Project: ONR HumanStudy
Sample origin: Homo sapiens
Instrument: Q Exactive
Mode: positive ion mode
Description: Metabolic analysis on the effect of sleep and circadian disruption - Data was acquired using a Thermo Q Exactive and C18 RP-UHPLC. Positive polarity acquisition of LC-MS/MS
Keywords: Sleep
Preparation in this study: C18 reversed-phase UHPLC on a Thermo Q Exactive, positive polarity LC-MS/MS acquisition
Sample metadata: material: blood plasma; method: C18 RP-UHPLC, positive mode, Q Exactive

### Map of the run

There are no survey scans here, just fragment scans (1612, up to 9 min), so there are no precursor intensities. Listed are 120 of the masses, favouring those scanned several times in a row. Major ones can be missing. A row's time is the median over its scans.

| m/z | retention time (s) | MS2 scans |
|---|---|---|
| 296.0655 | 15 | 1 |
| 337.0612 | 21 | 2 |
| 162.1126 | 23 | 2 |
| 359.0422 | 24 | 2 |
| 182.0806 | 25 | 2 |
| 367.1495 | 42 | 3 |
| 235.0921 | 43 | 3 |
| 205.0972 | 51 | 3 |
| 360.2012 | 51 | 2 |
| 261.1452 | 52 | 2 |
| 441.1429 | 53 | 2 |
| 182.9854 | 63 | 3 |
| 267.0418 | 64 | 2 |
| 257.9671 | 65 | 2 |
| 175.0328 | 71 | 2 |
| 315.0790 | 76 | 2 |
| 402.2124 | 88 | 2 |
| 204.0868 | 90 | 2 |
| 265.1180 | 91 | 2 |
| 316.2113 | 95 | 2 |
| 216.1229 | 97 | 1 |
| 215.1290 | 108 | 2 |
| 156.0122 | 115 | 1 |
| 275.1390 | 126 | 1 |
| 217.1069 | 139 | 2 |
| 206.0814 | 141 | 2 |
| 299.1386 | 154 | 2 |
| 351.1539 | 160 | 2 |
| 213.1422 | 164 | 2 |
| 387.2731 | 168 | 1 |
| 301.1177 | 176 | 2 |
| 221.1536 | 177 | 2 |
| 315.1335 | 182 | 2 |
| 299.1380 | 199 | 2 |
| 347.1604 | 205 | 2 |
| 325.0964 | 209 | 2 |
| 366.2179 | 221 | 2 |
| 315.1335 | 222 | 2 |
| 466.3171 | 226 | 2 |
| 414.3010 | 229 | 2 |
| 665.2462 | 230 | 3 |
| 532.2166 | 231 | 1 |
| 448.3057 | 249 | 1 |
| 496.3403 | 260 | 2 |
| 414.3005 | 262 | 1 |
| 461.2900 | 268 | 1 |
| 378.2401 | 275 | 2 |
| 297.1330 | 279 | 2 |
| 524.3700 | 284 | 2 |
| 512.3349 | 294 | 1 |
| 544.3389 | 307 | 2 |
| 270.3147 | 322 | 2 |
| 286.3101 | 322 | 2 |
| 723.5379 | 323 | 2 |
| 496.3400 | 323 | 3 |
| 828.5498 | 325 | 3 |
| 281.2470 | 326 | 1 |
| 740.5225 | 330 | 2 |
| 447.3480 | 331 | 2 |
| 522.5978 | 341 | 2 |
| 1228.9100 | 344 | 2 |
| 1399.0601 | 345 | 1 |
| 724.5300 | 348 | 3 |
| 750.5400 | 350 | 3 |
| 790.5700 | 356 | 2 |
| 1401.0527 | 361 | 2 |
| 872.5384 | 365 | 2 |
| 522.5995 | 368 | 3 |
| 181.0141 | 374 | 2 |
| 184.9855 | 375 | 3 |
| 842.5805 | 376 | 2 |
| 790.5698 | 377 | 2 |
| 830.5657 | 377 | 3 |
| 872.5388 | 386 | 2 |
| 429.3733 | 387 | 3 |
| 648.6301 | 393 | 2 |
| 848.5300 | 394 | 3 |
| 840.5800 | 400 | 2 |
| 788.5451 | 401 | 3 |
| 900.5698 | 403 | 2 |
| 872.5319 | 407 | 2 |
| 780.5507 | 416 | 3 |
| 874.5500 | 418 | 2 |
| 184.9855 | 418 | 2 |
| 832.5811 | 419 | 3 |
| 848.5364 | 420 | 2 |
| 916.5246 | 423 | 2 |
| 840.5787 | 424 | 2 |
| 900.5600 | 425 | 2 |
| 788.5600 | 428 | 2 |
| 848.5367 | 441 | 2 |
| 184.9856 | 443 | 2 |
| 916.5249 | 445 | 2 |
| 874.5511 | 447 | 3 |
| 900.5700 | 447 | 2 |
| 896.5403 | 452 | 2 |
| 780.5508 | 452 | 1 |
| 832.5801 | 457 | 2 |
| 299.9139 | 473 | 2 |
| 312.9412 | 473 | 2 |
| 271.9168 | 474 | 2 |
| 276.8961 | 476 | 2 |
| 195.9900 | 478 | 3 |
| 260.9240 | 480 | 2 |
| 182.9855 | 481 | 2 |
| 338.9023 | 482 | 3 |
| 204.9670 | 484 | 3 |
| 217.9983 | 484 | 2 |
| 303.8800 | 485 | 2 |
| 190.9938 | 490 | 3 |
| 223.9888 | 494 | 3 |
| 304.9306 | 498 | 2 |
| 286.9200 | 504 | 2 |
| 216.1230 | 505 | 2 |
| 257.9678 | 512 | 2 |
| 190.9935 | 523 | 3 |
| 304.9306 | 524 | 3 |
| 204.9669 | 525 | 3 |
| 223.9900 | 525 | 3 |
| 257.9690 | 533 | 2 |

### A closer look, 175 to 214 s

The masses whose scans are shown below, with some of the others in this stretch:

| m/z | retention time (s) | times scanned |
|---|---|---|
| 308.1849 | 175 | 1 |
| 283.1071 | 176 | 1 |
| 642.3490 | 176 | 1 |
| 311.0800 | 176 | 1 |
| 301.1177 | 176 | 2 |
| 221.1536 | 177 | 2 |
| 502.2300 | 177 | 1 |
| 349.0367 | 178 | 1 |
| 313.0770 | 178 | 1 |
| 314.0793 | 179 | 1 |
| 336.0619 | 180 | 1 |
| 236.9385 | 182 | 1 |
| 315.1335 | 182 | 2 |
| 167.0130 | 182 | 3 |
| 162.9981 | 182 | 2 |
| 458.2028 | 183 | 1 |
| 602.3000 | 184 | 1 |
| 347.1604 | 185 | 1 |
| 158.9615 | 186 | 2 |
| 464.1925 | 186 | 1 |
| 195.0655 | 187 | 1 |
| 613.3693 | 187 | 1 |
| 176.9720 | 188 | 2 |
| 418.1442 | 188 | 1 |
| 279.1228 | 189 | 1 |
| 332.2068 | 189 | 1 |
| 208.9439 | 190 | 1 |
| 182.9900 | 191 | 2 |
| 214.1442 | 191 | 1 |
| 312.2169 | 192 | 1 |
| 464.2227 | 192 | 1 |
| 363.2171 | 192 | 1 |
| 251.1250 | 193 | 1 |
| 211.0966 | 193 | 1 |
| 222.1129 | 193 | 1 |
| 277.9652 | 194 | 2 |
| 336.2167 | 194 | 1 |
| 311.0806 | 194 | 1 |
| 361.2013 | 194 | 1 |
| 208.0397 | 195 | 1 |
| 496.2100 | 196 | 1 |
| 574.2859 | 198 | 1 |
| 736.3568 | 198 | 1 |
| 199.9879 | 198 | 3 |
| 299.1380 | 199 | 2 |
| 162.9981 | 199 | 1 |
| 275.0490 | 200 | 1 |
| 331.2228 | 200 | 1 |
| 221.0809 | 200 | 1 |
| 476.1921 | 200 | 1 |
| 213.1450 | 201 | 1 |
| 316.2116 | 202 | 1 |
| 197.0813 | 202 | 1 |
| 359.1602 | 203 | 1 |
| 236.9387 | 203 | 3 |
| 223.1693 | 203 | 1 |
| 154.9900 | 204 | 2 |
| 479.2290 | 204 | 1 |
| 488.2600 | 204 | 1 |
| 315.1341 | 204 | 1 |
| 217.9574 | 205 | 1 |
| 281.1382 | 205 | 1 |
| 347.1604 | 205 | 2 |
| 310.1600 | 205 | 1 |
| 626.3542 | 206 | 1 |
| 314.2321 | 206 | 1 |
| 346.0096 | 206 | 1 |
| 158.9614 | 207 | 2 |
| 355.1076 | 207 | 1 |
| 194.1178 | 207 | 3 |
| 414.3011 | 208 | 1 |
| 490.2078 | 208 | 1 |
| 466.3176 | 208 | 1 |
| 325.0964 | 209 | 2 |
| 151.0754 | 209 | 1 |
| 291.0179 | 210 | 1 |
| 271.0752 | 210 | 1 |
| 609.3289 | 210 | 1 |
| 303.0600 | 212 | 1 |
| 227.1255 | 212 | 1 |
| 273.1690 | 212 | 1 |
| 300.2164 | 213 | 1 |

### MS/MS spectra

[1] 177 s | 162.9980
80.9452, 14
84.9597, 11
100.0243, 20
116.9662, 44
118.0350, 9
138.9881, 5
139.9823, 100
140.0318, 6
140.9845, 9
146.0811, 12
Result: Reads as inorganic or metal-containing ion. This scan alone may not settle the call.

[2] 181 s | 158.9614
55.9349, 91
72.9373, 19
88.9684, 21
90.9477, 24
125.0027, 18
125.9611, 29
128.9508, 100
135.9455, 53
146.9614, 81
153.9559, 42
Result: Reads as salt cluster ion.

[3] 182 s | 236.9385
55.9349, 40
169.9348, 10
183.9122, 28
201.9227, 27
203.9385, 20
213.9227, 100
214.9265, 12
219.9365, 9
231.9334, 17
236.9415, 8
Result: Reads as inorganic or metal-containing ion.

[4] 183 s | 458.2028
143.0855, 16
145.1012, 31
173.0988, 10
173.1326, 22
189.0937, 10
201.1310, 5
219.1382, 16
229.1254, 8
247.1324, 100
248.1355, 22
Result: Assigned ions: 247.1324 C15H19O3+, 219.1382 C14H19O2+, 173.1326 C13H17+, 145.1012 C11H13+. Likely formula C21H28O10 ([M+NH4]+, ion C21H32NO10+).

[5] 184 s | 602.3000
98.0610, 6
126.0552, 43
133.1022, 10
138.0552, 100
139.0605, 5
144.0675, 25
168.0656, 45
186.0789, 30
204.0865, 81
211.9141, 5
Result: Tentative composition C29H48NO10S+.

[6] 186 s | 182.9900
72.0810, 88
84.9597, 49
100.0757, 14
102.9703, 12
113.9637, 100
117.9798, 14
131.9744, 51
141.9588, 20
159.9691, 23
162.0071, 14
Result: Reads as inorganic or metal-containing ion.

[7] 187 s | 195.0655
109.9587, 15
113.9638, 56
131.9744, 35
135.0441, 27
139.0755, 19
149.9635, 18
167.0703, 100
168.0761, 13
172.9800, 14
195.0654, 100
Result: Neutral losses: CO to 167.0703, C2H4O2 to 135.0441. Likely formula C10H10O4 ([M+H]+, ion C10H11O4+).

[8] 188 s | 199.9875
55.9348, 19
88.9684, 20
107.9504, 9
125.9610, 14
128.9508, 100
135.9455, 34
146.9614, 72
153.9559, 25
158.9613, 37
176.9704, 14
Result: Reads as inorganic or metal-containing ion.

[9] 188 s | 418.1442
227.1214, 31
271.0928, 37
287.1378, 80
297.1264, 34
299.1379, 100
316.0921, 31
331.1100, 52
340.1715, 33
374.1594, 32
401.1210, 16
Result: Candidate ion formulas, none certain: C17H28N3O5S2+ 0.18.

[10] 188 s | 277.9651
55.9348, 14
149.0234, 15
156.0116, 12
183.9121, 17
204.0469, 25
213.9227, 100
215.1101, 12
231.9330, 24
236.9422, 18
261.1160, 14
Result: Reads as inorganic or metal-containing ion.

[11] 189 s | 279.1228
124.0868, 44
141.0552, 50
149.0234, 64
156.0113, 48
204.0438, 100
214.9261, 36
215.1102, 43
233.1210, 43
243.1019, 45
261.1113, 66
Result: Neutral losses: H2O to 261.1113, 2 H2O to 243.1019. Small ions: 141.0552 C7H9O3+.

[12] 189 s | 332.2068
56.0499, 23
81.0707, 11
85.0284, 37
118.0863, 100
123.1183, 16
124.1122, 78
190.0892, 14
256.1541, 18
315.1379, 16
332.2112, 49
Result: Likely formula C16H29NO6 ([M+H]+, ion C16H30NO6+). This scan alone may not settle the call.

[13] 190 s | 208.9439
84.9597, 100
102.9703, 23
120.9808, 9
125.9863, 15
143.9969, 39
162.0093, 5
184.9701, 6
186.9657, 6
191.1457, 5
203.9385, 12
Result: Reads as inorganic or metal-containing ion.

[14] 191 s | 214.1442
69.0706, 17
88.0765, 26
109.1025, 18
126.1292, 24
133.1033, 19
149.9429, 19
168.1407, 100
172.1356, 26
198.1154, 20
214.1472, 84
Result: Small ions: 88.0765 C4H10NO+, 69.0706 C5H9+.

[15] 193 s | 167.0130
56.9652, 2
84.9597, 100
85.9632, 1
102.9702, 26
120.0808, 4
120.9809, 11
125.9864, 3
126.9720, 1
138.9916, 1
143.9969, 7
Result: Reads as inorganic or metal-containing ion.

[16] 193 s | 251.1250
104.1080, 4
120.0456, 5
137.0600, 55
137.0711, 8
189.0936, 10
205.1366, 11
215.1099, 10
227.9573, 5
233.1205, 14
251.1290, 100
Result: Small ions: 104.1080 C5H14NO+.

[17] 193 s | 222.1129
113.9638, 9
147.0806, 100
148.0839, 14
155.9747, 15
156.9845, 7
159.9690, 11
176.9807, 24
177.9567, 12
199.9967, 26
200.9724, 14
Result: Neutral losses: C2H5NO2 to 147.0806. The ion is C12H16NO3+. Much of the strong signal is not assigned to this ion.

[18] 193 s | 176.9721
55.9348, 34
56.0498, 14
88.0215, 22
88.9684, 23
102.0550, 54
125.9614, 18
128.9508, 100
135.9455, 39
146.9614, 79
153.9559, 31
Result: Reads as inorganic or metal-containing ion.

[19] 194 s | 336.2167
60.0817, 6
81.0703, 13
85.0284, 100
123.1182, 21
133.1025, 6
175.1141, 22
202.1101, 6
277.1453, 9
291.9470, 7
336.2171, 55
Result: Small ions: 85.0284 C4H5O2+, 81.0703 C6H9+, 60.0817 C3H10N+. Commonly read as 85.0284 (the acylcarnitine marker), though other structures fit. Candidate ion formulas, none certain: C19H30NO4+ 0.38.

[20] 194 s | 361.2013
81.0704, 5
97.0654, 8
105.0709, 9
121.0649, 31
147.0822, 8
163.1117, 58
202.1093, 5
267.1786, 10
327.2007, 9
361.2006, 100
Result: Assigned ions: 163.1117 C11H15O+, 121.0649 C8H9O+, 97.0654 C6H9O+, 81.0704 C6H9+. [M+H]+ of C21H28O5; best candidate, uncertain: Cortisone, CC12CCC(=O)C=C1CCC1C2C(=O)CC2(C)C1CCC2(O)C(=O)CO.
Candidates for C21H28O5 [M+H]+, with the chance of each:
  Cortisone, CC12CCC(=O)C=C1CCC1C2C(=O)CC2(C)C1CCC2(O)C(=O)CO 55%
  aldosterone hemiacetal, CC12CCC(=O)C=C1CCC1C2C2CC3(C(O)O2)C(C(=O)CO)CCC13 7%
  Cinerin ii, CC=CCC1=C(C)C(OC(=O)C2C(C=C(C)C(=O)OC)C2(C)C)CC1=O 4%
  CC12CCC(=O)C=C1CCC1C2C(=O)CC2(CO)C(C(=O)CO)CCC12 (in silico) 3%
  other 31%

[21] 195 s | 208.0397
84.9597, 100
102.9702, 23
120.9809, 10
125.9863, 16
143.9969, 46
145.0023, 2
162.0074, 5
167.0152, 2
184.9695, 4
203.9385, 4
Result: Likely calcium adduct ion: CaC7H10N3O2+.

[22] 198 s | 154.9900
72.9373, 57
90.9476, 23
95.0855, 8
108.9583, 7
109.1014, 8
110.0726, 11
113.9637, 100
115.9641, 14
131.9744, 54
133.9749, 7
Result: Reads as inorganic or metal-containing ion.

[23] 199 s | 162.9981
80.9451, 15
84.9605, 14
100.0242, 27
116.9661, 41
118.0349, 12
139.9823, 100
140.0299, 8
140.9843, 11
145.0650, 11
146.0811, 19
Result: Reads as inorganic or metal-containing ion. This scan alone may not settle the call.

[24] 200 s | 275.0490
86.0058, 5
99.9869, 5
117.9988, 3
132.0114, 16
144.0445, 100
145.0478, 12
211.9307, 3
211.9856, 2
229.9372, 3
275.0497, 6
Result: Likely formula C13H10N2O3S ([M+H]+, ion C13H11N2O3S+).
Candidates for C13H10N2O3S [M+H]+, with the chance of each:
  Indolokine A4, O=C(C1=NC(C(=O)O)CS1)c1c[nH]c2ccccc12 49%
  other 51%

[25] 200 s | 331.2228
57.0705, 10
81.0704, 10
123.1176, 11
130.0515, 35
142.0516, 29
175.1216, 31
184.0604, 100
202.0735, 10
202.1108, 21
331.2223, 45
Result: Tentative composition C16H31N2O5+.

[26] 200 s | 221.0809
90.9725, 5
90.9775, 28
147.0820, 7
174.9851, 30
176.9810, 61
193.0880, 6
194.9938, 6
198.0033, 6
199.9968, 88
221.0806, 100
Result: Tentative composition C12H13O4+. This ion alone may not settle the call. Much of the strong signal is not assigned to this ion.

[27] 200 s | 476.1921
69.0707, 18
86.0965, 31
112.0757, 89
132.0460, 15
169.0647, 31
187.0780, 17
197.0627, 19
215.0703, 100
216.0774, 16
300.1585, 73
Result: Neutral losses: C6H8O6 to 300.1585. Likely formula C24H29NO9 ([M+H]+, ion C24H30NO9+).

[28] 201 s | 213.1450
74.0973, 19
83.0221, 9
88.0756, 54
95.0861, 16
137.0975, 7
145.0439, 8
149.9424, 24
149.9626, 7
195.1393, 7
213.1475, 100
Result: Small ions: 74.0973 C4H12N+.

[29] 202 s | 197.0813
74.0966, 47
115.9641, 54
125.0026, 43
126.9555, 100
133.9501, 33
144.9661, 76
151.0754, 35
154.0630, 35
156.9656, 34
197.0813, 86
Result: Likely calcium adduct ion: CaC5H16N3ONa+.

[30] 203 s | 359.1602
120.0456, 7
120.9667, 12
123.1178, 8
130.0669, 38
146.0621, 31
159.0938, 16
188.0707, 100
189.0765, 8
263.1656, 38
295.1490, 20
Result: Likely formula C19H22N2O5 ([M+H]+, ion C19H23N2O5+). Class: Carboxylic acids and derivatives.
Candidates for C19H22N2O5 [M+H]+, with the chance of each:
  O=C(O)C(Cc1c[nH]c2ccccc12)NC(=O)C1CCCCC1C(=O)O (in silico) 9%
  other 91%

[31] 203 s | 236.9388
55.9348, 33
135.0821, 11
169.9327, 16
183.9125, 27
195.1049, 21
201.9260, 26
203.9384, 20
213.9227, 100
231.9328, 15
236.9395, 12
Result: Reads as inorganic or metal-containing ion.

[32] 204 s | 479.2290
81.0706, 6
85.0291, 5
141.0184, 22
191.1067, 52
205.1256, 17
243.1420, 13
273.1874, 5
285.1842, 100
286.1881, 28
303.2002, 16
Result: Tentative composition C25H35O9+. This scan alone may not settle the call.

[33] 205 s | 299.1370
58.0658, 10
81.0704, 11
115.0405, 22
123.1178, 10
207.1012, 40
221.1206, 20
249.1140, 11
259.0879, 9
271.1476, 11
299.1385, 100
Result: Tentative composition C17H19N2O3+. This scan alone may not settle the call.

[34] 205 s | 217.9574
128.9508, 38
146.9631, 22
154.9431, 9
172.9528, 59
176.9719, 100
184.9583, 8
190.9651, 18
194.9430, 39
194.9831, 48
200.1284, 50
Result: Reads as inorganic or metal-containing ion.

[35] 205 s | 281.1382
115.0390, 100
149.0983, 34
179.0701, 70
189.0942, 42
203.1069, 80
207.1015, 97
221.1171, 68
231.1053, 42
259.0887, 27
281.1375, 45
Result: Neutral losses: C2H4O2 to 221.1171. Peaks explained: 207.1015 C12H15O3+, 115.0390 C5H7O3+. Tentative composition C15H21O5+.

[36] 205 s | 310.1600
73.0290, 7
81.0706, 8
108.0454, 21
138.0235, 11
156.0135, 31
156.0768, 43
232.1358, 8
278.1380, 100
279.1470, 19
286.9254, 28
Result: Small ions: 81.0706 C6H9+, 73.0290 C3H5O2+.

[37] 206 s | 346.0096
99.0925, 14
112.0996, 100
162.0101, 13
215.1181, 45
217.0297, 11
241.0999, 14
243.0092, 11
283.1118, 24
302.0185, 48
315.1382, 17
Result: Neutral losses: CO2 to 302.0185. Small ions: 99.0925 C5H11N2+.

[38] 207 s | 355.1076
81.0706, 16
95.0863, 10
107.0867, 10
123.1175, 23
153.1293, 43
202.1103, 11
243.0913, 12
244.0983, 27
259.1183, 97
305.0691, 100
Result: Likely formula C14H18N4O5S ([M+H]+, ion C14H19N4O5S+). This scan alone may not settle the call.

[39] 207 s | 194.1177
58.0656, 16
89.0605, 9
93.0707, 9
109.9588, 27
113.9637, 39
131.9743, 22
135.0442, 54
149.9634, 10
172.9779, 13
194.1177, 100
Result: Neutral losses: C3H9N to 135.0442. Tentative composition C11H16NO2+.

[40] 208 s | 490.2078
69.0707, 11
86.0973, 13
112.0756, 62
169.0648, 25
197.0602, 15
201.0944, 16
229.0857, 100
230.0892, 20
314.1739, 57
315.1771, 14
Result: Neutral losses: C6H8O6 to 314.1739. Peaks explained: 314.1739 C19H24NO3+, 229.0857 C14H13O3+, 112.0756 C6H10NO+. Likely formula C25H31NO9 ([M+H]+, ion C25H32NO9+). Class: Organooxygen compounds.
Candidates for C25H31NO9 [M+H]+, with the chance of each:
  COc1cc(C=CC=CC=CC(=O)N2CCCCC2)ccc1OC1OC(C(=O)O)C(O)C(O)C1O (in silico) 15%
  other 85%

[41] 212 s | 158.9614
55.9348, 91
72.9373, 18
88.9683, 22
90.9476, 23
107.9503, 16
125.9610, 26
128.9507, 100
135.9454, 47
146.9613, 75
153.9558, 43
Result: Reads as salt cluster ion.

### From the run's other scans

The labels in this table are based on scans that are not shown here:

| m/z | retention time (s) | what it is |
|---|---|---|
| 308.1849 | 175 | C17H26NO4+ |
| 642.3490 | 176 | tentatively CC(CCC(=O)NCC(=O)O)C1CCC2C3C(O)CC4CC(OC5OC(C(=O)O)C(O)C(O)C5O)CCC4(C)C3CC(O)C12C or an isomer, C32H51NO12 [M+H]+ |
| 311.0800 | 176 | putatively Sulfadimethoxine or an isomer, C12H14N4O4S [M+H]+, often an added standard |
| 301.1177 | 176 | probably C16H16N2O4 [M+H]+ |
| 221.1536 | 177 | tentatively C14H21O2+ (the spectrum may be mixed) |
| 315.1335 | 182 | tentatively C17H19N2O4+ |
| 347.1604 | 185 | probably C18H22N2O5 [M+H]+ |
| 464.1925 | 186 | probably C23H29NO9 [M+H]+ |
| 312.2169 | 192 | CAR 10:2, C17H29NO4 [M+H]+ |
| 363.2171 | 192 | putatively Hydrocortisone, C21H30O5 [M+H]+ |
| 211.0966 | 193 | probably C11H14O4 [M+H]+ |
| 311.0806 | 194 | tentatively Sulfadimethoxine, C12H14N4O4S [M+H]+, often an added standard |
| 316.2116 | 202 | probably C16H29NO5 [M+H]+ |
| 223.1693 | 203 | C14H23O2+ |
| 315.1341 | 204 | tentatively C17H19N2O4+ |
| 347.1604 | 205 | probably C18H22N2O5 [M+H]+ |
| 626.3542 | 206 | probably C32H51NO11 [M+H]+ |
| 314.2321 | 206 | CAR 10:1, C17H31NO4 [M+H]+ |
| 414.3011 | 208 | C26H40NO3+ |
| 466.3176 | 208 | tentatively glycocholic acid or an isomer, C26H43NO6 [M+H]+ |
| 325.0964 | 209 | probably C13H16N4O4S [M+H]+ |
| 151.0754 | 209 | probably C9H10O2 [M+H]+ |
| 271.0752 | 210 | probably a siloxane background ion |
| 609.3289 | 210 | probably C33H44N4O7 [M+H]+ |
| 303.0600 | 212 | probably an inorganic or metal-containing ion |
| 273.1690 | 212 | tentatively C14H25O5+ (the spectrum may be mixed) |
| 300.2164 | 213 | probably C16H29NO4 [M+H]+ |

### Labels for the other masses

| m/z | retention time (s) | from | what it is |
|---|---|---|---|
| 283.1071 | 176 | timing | probably [M+H-H2O]+ of the molecule that gives 301.1177 (C16H16N2O4) |
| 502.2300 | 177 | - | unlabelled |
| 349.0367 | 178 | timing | probably [M+K]+ of the molecule that gives 311.0800 (putatively Sulfadimethoxine or an isomer), often an added standard |
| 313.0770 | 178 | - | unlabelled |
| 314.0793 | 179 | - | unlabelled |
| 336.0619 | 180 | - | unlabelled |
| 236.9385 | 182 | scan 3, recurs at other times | probably an inorganic or metal-containing ion (perhaps background, or a peak's tail) |
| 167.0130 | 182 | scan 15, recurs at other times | probably an inorganic or metal-containing ion (perhaps background, or a peak's tail) |
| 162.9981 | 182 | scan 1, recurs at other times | probably an inorganic or metal-containing ion (perhaps background, or a peak's tail) |
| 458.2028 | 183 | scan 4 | probably C21H28O10 [M+NH4]+ |
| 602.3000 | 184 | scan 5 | tentatively C29H48NO10S+ |
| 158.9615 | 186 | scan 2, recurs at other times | probably a salt cluster ion (perhaps background, or a peak's tail) |
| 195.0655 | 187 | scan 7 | probably C10H10O4 [M+H]+ |
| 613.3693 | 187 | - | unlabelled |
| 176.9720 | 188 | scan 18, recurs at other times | probably an inorganic or metal-containing ion (perhaps background, or a peak's tail) |
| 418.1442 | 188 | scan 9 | unlabelled |
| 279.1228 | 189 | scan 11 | unlabelled |
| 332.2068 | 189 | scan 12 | probably C16H29NO6 [M+H]+ |
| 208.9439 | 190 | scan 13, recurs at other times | probably an inorganic or metal-containing ion (perhaps background, or a peak's tail) |
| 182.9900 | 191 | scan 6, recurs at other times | probably an inorganic or metal-containing ion (perhaps background, or a peak's tail) |
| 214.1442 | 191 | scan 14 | unlabelled |
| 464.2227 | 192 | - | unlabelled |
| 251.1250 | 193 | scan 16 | unlabelled |
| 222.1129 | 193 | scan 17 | probably C12H16NO3+ (the spectrum may be mixed) |
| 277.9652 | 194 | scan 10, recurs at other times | probably an inorganic or metal-containing ion (perhaps background, or a peak's tail) |
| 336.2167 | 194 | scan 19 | unlabelled |
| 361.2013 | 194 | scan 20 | tentatively Cortisone, C21H28O5 [M+H]+ |
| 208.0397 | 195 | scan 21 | probably a calcium adduct ion |
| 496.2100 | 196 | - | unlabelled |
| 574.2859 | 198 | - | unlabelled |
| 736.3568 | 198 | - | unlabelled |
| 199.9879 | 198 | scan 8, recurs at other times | probably an inorganic or metal-containing ion (perhaps background, or a peak's tail) |
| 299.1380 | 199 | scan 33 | tentatively C17H19N2O3+ |
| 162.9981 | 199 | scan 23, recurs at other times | probably an inorganic or metal-containing ion (perhaps background, or a peak's tail) |
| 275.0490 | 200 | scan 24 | probably C13H10N2O3S [M+H]+ |
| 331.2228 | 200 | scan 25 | tentatively C16H31N2O5+ |
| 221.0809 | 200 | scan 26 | tentatively C12H13O4+ (the spectrum may be mixed) |
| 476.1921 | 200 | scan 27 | probably C24H29NO9 [M+H]+ |
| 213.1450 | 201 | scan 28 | unlabelled |
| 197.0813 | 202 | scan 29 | probably a calcium adduct ion |
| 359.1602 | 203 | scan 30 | probably C19H22N2O5 [M+H]+ |
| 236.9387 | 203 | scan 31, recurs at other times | probably an inorganic or metal-containing ion (perhaps background, or a peak's tail) |
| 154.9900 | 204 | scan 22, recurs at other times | probably an inorganic or metal-containing ion (perhaps background, or a peak's tail) |
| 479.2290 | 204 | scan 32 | tentatively C25H35O9+ |
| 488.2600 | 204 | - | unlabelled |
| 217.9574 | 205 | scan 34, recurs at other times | probably an inorganic or metal-containing ion (perhaps background, or a peak's tail) |
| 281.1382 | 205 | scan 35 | tentatively C15H21O5+ |
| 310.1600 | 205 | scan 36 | unlabelled |
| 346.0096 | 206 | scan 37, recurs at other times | unlabelled (perhaps background, or a peak's tail) |
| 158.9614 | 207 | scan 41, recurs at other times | probably a salt cluster ion (perhaps background, or a peak's tail) |
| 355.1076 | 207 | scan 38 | probably C14H18N4O5S [M+H]+ |
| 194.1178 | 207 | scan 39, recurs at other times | tentatively C11H16NO2+ (perhaps background, or a peak's tail) |
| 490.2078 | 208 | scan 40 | probably C25H31NO9 [M+H]+ |
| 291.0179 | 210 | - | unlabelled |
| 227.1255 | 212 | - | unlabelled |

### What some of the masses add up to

- At 176 s, 2 masses probably come from one molecule, putatively Sulfadimethoxine or an isomer (C12H14N4O4S), often an added standard: 311.0800 [M+H]+ and 349.0367 [M+K]+.
- At 176 s, 2 masses probably come from one molecule, C16H16N2O4: 301.1177 [M+H]+ and 283.1071 [M+H-H2O]+.